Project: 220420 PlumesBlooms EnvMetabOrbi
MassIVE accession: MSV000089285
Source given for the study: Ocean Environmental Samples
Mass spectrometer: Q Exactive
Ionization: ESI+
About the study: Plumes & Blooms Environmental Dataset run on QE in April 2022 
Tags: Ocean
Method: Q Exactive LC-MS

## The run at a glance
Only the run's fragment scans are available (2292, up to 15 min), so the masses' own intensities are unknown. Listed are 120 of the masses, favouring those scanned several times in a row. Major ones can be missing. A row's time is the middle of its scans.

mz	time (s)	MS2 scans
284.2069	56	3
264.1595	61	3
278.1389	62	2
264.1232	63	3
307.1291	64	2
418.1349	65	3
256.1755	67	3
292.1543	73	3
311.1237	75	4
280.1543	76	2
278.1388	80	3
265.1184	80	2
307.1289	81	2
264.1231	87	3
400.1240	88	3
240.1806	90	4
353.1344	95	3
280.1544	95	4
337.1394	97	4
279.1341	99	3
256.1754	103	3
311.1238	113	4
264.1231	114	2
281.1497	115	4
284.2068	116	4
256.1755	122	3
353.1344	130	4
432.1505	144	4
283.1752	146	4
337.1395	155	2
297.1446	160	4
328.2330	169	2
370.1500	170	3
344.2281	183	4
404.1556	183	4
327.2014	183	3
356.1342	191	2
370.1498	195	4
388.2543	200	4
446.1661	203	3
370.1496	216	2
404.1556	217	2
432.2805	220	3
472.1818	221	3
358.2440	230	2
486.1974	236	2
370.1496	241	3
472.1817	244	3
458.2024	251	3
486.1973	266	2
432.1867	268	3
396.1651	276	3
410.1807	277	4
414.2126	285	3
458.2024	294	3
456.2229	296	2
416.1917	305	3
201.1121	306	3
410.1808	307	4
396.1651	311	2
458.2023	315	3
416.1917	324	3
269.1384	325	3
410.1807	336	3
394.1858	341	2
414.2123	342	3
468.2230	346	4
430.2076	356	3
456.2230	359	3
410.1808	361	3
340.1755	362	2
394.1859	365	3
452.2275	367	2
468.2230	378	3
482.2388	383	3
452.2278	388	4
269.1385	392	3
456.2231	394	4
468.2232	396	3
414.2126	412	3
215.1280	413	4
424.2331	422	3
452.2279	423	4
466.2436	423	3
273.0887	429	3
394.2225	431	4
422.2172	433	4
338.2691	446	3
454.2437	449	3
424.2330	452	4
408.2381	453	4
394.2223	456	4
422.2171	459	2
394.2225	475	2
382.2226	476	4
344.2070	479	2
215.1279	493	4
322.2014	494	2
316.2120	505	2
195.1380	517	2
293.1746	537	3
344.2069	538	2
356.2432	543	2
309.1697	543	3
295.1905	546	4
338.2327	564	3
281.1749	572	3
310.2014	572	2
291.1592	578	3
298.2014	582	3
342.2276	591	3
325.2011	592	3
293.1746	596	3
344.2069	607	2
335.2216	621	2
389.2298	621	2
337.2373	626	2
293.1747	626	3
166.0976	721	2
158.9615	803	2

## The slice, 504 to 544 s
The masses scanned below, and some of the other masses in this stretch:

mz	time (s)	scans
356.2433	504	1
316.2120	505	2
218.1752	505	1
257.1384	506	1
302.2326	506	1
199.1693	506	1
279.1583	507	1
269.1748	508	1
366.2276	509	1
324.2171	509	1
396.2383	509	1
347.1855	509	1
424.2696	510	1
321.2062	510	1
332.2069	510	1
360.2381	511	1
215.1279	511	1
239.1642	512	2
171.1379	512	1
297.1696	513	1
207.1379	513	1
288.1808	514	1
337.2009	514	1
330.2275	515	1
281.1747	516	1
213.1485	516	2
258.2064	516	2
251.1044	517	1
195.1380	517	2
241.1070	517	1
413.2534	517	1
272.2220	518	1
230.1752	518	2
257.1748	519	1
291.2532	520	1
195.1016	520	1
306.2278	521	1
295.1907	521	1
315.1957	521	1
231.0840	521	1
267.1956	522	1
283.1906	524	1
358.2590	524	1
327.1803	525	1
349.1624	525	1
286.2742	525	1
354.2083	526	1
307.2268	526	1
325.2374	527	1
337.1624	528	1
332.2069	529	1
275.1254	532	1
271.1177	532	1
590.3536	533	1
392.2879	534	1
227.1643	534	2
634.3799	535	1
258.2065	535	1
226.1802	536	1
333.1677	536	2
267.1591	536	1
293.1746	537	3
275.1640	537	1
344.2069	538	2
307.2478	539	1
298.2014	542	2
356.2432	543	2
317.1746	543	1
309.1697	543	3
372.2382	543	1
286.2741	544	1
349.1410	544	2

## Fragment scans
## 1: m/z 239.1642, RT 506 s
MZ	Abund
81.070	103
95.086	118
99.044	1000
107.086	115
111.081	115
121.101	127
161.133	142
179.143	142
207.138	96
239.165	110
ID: Composition C14H23O3+; not identified further.
Annotated peaks:
81.070 C6H9+
95.086 C7H11+
99.044 C5H7O2+
107.086 C8H11+
111.081 C7H11O+
121.101 C9H13+
161.133 C12H17+ (loss of C2H6O3)
179.143 C12H19O+ (loss of C2H4O2)
207.138 C13H19O2+ (loss of CH4O)
239.165 C14H23O3+ precursor

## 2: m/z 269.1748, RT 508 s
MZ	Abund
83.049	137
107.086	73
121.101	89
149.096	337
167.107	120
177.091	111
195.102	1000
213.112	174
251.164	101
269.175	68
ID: Likely formula C15H24O4 ([M+H]+, ion C15H25O4+).
Annotated peaks:
83.049 C5H7O+
107.086 C8H11+
121.101 C9H13+
149.096 C10H13O+
167.107 C10H15O2+
195.102 C11H15O3+ (loss of C4H10O)
213.112 C11H17O4+ (loss of C4H8)
251.164 C15H23O3+ (loss of H2O)
269.175 C15H25O4+ precursor

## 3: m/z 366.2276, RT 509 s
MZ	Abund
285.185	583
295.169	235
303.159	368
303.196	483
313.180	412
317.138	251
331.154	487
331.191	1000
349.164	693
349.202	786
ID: Likely formula C20H28O5 ([M+NH4]+, ion C20H32NO5+).
Annotated peaks:
285.185 C19H25O2+
295.169 C20H23O2+
303.159 C18H23O4+
303.196 C19H27O3+ (loss of CH5NO2)
313.180 C20H25O3+ (loss of 2 H2O + NH3)
331.191 C20H27O4+ (loss of H2O + NH3)
349.202 C20H29O5+ (loss of NH3)

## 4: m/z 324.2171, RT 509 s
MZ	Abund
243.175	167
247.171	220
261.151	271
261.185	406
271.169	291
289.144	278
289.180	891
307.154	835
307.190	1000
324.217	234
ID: Likely formula C18H26O4 ([M+NH4]+, ion C18H30NO4+).
Annotated peaks:
243.175 C17H23O+
261.185 C17H25O2+ (loss of CH5NO2)
271.169 C18H23O2+ (loss of 2 H2O + NH3)
289.180 C18H25O3+ (loss of H2O + NH3)
307.190 C18H27O4+ (loss of NH3)
324.217 C18H30NO4+ precursor

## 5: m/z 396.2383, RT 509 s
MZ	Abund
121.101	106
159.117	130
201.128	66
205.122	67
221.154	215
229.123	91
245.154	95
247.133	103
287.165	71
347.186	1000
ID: Likely formula C21H30O6 ([M+NH4]+, ion C21H34NO6+).
Annotated peaks:
121.101 C9H13+
159.117 C12H15+
201.128 C14H17O+
205.122 C13H17O2+
221.154 C14H21O2+
245.154 C16H21O2+
247.133 C15H19O3+
287.165 C18H23O3+
347.186 C20H27O5+

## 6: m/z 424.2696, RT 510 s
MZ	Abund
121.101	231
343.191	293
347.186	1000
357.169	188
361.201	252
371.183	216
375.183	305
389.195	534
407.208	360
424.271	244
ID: Likely formula C23H34O6 ([M+NH4]+, ion C23H38NO6+).
Annotated peaks:
121.101 C9H13+
343.191 C21H27O4+
347.186 C20H27O5+
361.201 C21H29O5+
424.271 C23H38NO6+ precursor

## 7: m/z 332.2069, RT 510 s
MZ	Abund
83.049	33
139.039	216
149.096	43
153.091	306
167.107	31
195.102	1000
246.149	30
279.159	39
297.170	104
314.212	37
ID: Likely formula C16H26O6 ([M+NH4]+, ion C16H30NO6+). Some main peaks are unassigned, so the spectrum may be mixed.

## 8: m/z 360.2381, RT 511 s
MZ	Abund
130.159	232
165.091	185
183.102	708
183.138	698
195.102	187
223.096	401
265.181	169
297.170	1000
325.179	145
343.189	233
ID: Best ion formula, uncertain: C18H34NO6+.
Annotated peaks:
130.159 C8H20N+
165.091 C10H13O2+
183.102 C10H15O3+
183.138 C11H19O2+
195.102 C11H15O3+
265.181 C16H25O3+
297.170 C16H25O5+

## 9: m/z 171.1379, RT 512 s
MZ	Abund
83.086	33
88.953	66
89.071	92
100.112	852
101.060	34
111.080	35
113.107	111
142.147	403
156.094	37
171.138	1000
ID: Likely formula C10H18O2 ([M+H]+, ion C10H19O2+). Some main peaks are unassigned, so the spectrum may be mixed.

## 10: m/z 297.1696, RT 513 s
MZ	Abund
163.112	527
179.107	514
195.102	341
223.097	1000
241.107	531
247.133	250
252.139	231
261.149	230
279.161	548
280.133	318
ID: Precursor loses 2 H2O to 261.149, C4H8 to 241.107. Low-mass fragments fit 163.112 C11H15O+. Formula: undetermined. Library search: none.

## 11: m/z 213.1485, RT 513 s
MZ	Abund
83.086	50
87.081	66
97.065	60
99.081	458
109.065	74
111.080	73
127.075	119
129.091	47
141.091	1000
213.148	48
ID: Composition C12H21O3+; not identified further.
Annotated peaks:
83.086 C6H11+
87.081 C5H11O+
97.065 C6H9O+
99.081 C6H11O+
109.065 C7H9O+
111.080 C7H11O+
127.075 C7H11O2+ (loss of C5H10O)
129.091 C7H13O2+ (loss of C5H8O)
141.091 C8H13O2+ (loss of C4H8O)
213.148 C12H21O3+ precursor

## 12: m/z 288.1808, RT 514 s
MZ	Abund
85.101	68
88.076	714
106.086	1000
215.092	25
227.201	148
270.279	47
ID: Composition C14H26NO5+; not identified further. A better scan would help confirm this.
Annotated peaks:
85.101 C6H13+

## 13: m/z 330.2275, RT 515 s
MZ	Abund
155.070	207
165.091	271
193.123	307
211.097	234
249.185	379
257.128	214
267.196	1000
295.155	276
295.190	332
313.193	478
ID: Best ion formula, uncertain: C17H32NO5+.
Annotated peaks:
155.070 C8H11O3+
165.091 C10H13O2+
249.185 C16H25O2+
267.196 C16H27O3+ (loss of CH5NO2)

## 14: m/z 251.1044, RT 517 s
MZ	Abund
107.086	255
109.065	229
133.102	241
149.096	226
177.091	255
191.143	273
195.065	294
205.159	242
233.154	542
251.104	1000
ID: Best ion formula, uncertain: C12H20KO3+. This ion alone may not settle the call.
Annotated peaks:
107.086 C8H11+
109.065 C7H9O+
133.102 C10H13+
149.096 C10H13O+
251.104 C12H20KO3+ precursor

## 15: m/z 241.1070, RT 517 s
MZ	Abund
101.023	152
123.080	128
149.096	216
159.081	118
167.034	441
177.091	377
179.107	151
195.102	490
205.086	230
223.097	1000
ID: Likely formula C12H16O5 ([M+H]+, ion C12H17O5+).
Annotated peaks:
101.023 C4H5O3+
123.080 C8H11O+
149.096 C10H13O+ (loss of C2H4O4)
159.081 C11H11O+
167.034 C8H7O4+ (loss of C4H10O)
177.091 C11H13O2+ (loss of CH2O2 + H2O)
179.107 C11H15O2+ (loss of CH2O3)
195.102 C11H15O3+ (loss of CH2O2)
205.086 C12H13O3+ (loss of 2 H2O)
223.097 C12H15O4+ (loss of H2O)

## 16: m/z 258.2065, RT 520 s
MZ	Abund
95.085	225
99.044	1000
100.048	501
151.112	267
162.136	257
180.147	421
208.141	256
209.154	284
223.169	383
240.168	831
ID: Best ion formula, uncertain: C14H28NO3+.

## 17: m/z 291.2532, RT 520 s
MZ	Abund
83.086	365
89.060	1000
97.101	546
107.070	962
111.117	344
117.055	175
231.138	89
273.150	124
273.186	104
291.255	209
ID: Likely formula C16H34O4 ([M+H]+, ion C16H35O4+).
Annotated peaks:
83.086 C6H11+
97.101 C7H13+
107.070 C4H11O3+
111.117 C8H15+
117.055 C5H9O3+
291.255 C16H35O4+ precursor

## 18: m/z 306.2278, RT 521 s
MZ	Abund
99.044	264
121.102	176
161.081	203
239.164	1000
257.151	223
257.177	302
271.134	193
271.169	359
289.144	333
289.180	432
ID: Low-mass fragments fit 99.044 C5H7O2+. Formula: undetermined. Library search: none.

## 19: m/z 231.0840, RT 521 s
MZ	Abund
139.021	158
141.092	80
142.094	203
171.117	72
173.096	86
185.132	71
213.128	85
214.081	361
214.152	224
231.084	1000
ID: Low-mass fragments fit 171.117 C13H15+. Formula: undetermined. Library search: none.

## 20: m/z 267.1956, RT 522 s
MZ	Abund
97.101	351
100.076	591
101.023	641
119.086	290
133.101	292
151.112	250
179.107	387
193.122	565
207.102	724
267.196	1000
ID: Composition C16H27O3+; not identified further.
Annotated peaks:
97.101 C7H13+
101.023 C4H5O3+
119.086 C9H11+
133.101 C10H13+
151.112 C10H15O+
179.107 C11H15O2+ (loss of C5H12O)
193.122 C12H17O2+ (loss of C4H10O)
267.196 C16H27O3+ precursor

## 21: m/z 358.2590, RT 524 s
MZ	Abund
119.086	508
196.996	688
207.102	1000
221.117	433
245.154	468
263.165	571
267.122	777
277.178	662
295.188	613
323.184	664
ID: Best ion formula, uncertain: C19H36NO5+. A better scan would help confirm this.

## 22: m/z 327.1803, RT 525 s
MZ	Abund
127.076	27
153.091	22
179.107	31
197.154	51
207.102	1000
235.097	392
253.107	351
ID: Likely formula C17H26O6 ([M+H]+, ion C17H27O6+).
Annotated peaks:
197.154 C12H21O2+
207.102 C12H15O3+
253.107 C13H17O5+ (loss of C4H10O)

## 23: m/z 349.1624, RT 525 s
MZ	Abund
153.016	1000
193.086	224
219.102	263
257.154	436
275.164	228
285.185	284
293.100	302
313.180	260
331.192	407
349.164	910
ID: Elutes with scan 22, and the two masses fit one molecule, C17H26O6, as [M+H]+ there and [M+Na]+ here. So this ion is probably C17H26NaO6+.
Annotated peaks:
153.016 C5H6NaO4+
193.086 C11H13O3+
219.102 C13H15O3+
257.154 C17H21O2+
275.164 C17H23O3+
293.100 C13H18NaO6+ (loss of C4H8)
349.164 C17H26NaO6+ precursor

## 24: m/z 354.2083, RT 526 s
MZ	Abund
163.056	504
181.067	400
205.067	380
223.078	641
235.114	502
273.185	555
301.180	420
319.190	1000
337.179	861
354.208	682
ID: Formula: undetermined. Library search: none.

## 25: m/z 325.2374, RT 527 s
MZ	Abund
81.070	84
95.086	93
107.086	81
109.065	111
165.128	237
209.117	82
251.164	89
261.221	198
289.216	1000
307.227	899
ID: Likely formula C19H32O4 ([M+H]+, ion C19H33O4+).
Annotated peaks:
81.070 C6H9+
95.086 C7H11+
107.086 C8H11+
109.065 C7H9O+
165.128 C11H17O+
209.117 C12H17O3+
251.164 C15H23O3+ (loss of C4H10O)
261.221 C18H29O+ (loss of CH2O2 + H2O)
289.216 C19H29O2+ (loss of 2 H2O)
307.227 C19H31O3+ (loss of H2O)

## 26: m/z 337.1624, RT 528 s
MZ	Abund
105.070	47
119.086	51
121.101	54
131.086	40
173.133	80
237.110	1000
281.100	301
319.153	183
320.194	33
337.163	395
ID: Best ion formula, uncertain: C16H26NaO6+.
Annotated peaks:
105.070 C8H9+
119.086 C9H11+
121.101 C9H13+
131.086 C10H11+
173.133 C13H17+
237.110 C11H18NaO4+
281.100 C12H18NaO6+ (loss of C4H8)
319.153 C16H24NaO5+ (loss of H2O)
337.163 C16H26NaO6+ precursor

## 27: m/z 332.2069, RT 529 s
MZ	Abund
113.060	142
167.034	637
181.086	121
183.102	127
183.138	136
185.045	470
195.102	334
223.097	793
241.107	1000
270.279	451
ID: Composition C16H30NO6+; not identified further. This ion alone may not settle the call. Some main peaks are unassigned, so the spectrum may be mixed.

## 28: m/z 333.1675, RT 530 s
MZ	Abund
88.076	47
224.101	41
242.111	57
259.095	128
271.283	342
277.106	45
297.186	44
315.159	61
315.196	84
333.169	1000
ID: Precursor loses C4H8 to 277.106. Low-mass fragments fit 88.076 C4H10NO+. Formula: undetermined. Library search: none.

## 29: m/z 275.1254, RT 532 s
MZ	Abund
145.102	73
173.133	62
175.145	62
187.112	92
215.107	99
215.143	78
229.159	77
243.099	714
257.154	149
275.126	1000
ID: Best ion formula, uncertain: C14H20NaO4+.
Annotated peaks:
145.102 C11H13+
173.133 C13H17+
187.112 C13H15O+
215.107 C14H15O2+
243.099 C13H16NaO3+ (loss of CH4O)
275.126 C14H20NaO4+ precursor

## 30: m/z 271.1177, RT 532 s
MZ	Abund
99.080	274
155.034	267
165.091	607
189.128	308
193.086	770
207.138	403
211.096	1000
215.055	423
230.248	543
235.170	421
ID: Likely formula C13H18O6 ([M+H]+, ion C13H19O6+).
Annotated peaks:
99.080 C6H11O+
155.034 C7H7O4+
165.091 C10H13O2+
193.086 C11H13O3+ (loss of C2H6O3)
211.096 C11H15O4+ (loss of C2H4O2)
215.055 C9H11O6+ (loss of C4H8)

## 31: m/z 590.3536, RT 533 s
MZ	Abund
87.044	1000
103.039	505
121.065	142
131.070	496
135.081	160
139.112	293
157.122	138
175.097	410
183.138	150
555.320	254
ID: Likely formula C29H48O11 ([M+NH4]+, ion C29H52NO11+).
Annotated peaks:
87.044 C4H7O2+
103.039 C4H7O3+
121.065 C8H9O+
131.070 C6H11O3+
135.081 C9H11O+
139.112 C9H15O+
157.122 C9H17O2+
175.097 C8H15O4+
183.138 C11H19O2+

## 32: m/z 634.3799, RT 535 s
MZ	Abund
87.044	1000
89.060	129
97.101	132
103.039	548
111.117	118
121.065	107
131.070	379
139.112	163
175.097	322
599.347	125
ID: Likely formula C31H52O12 ([M+NH4]+, ion C31H56NO12+).
Annotated peaks:
87.044 C4H7O2+
89.060 C4H9O2+
97.101 C7H13+
103.039 C4H7O3+
111.117 C8H15+
121.065 C8H9O+
131.070 C6H11O3+
139.112 C9H15O+
175.097 C8H15O4+

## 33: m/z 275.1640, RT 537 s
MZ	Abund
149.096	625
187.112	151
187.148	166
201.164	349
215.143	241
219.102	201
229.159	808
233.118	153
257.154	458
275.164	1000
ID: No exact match. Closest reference: Terrecyclic Acid, C=C1C(=O)CC2C3CCC(C(=O)O)C12CC3(C)C ([M+H]+ 249.1485), shifted by +26.0157 (+C2H2). So [M+H]+ of C17H22O3. The scaffold is a hypothesis.
Annotated peaks:
149.096 C10H13O+
187.112 C13H15O+ (loss of C4H8O2)
187.148 C14H19+ (loss of C3H4O3)
201.164 C15H21+ (loss of C2H2O3)
215.143 C15H19O+ (loss of C2H4O2)
219.102 C13H15O3+ (loss of C4H8)
229.159 C16H21O+ (loss of CH2O2)
257.154 C17H21O2+ (loss of H2O)
275.164 C17H23O3+ precursor

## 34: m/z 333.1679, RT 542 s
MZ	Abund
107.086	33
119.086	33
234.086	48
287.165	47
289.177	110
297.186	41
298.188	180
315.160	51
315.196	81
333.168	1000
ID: Likely formula C17H26O5 ([M+Na]+, ion C17H26NaO5+). This ion alone may not settle the call.
Annotated peaks:
107.086 C8H11+
119.086 C9H11+
234.086 C11H15NaO4+•
289.177 C16H26NaO3+ (loss of CO2)
333.168 C17H26NaO5+ precursor

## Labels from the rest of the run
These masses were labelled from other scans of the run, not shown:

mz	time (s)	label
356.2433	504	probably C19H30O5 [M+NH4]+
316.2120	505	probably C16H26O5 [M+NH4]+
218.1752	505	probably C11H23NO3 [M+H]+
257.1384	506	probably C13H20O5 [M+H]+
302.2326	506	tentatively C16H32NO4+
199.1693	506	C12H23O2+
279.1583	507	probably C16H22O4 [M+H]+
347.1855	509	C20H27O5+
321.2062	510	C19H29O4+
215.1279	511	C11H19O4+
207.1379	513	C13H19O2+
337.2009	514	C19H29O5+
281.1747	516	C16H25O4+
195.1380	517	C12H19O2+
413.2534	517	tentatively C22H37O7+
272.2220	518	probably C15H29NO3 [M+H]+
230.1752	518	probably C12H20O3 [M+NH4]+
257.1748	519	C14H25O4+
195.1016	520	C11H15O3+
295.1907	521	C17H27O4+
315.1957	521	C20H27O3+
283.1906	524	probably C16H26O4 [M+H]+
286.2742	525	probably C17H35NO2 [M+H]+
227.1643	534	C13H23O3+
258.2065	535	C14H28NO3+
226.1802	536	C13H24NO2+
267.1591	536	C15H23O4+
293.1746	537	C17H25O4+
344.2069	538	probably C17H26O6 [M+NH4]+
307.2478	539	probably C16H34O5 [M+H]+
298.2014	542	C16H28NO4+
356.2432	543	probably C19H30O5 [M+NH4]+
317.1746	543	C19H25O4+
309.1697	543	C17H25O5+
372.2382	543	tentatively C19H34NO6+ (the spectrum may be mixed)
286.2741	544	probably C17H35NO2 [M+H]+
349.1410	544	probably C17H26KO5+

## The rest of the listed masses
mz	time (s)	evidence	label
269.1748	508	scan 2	probably C15H24O4 [M+H]+
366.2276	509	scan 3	probably C20H28O5 [M+NH4]+
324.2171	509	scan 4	probably C18H26O4 [M+NH4]+
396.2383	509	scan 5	probably C21H30O6 [M+NH4]+
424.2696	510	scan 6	probably C23H34O6 [M+NH4]+
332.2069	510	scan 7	probably C16H26O6 [M+NH4]+ (the spectrum may be mixed)
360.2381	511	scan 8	tentatively C18H34NO6+
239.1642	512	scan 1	C14H23O3+
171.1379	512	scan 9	probably C10H18O2 [M+H]+ (the spectrum may be mixed)
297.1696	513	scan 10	unknown
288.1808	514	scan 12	probably C14H26NO5+
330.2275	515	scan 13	tentatively C17H32NO5+
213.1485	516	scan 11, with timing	probably [M+H]+ of the molecule that gives 230.1752 (C12H20O3)
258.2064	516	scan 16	tentatively C14H28NO3+
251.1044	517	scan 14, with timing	probably [M+K]+ of the molecule that gives 230.1752 (C12H20O3)
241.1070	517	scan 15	probably C12H16O5 [M+H]+
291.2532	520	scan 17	probably C16H34O4 [M+H]+
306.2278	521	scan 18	unknown
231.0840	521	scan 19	unknown
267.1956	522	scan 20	C16H27O3+
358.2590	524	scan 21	tentatively C19H36NO5+
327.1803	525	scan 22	probably C17H26O6 [M+H]+
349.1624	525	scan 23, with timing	probably [M+Na]+ of the molecule that gives 327.1803 (C17H26O6)
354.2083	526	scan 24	unknown
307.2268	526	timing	probably [M+H-H2O]+ of the molecule that gives 325.2374 (C19H32O4)
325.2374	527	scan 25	probably C19H32O4 [M+H]+
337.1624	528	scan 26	tentatively C16H26NaO6+
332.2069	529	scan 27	probably C16H30NO6+ (the spectrum may be mixed)
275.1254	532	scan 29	tentatively C14H20NaO4+
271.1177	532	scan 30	probably C13H18O6 [M+H]+
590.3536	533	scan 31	probably C29H48O11 [M+NH4]+
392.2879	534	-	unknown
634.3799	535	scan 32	probably C31H52O12 [M+NH4]+
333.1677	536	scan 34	probably C17H26O5 [M+Na]+
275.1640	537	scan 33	probably C17H22O3 [M+H]+

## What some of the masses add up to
- At 518 s, 3 masses probably come from one molecule, C12H20O3: 230.1752 [M+NH4]+, 213.1485 [M+H]+ and 251.1044 [M+K]+.
- At 525 s, 2 masses probably come from one molecule, C17H26O6: 327.1803 [M+H]+ and 349.1624 [M+Na]+.
- At 527 s, 2 masses probably come from one molecule, C19H32O4: 325.2374 [M+H]+ and 307.2268 [M+H-H2O]+.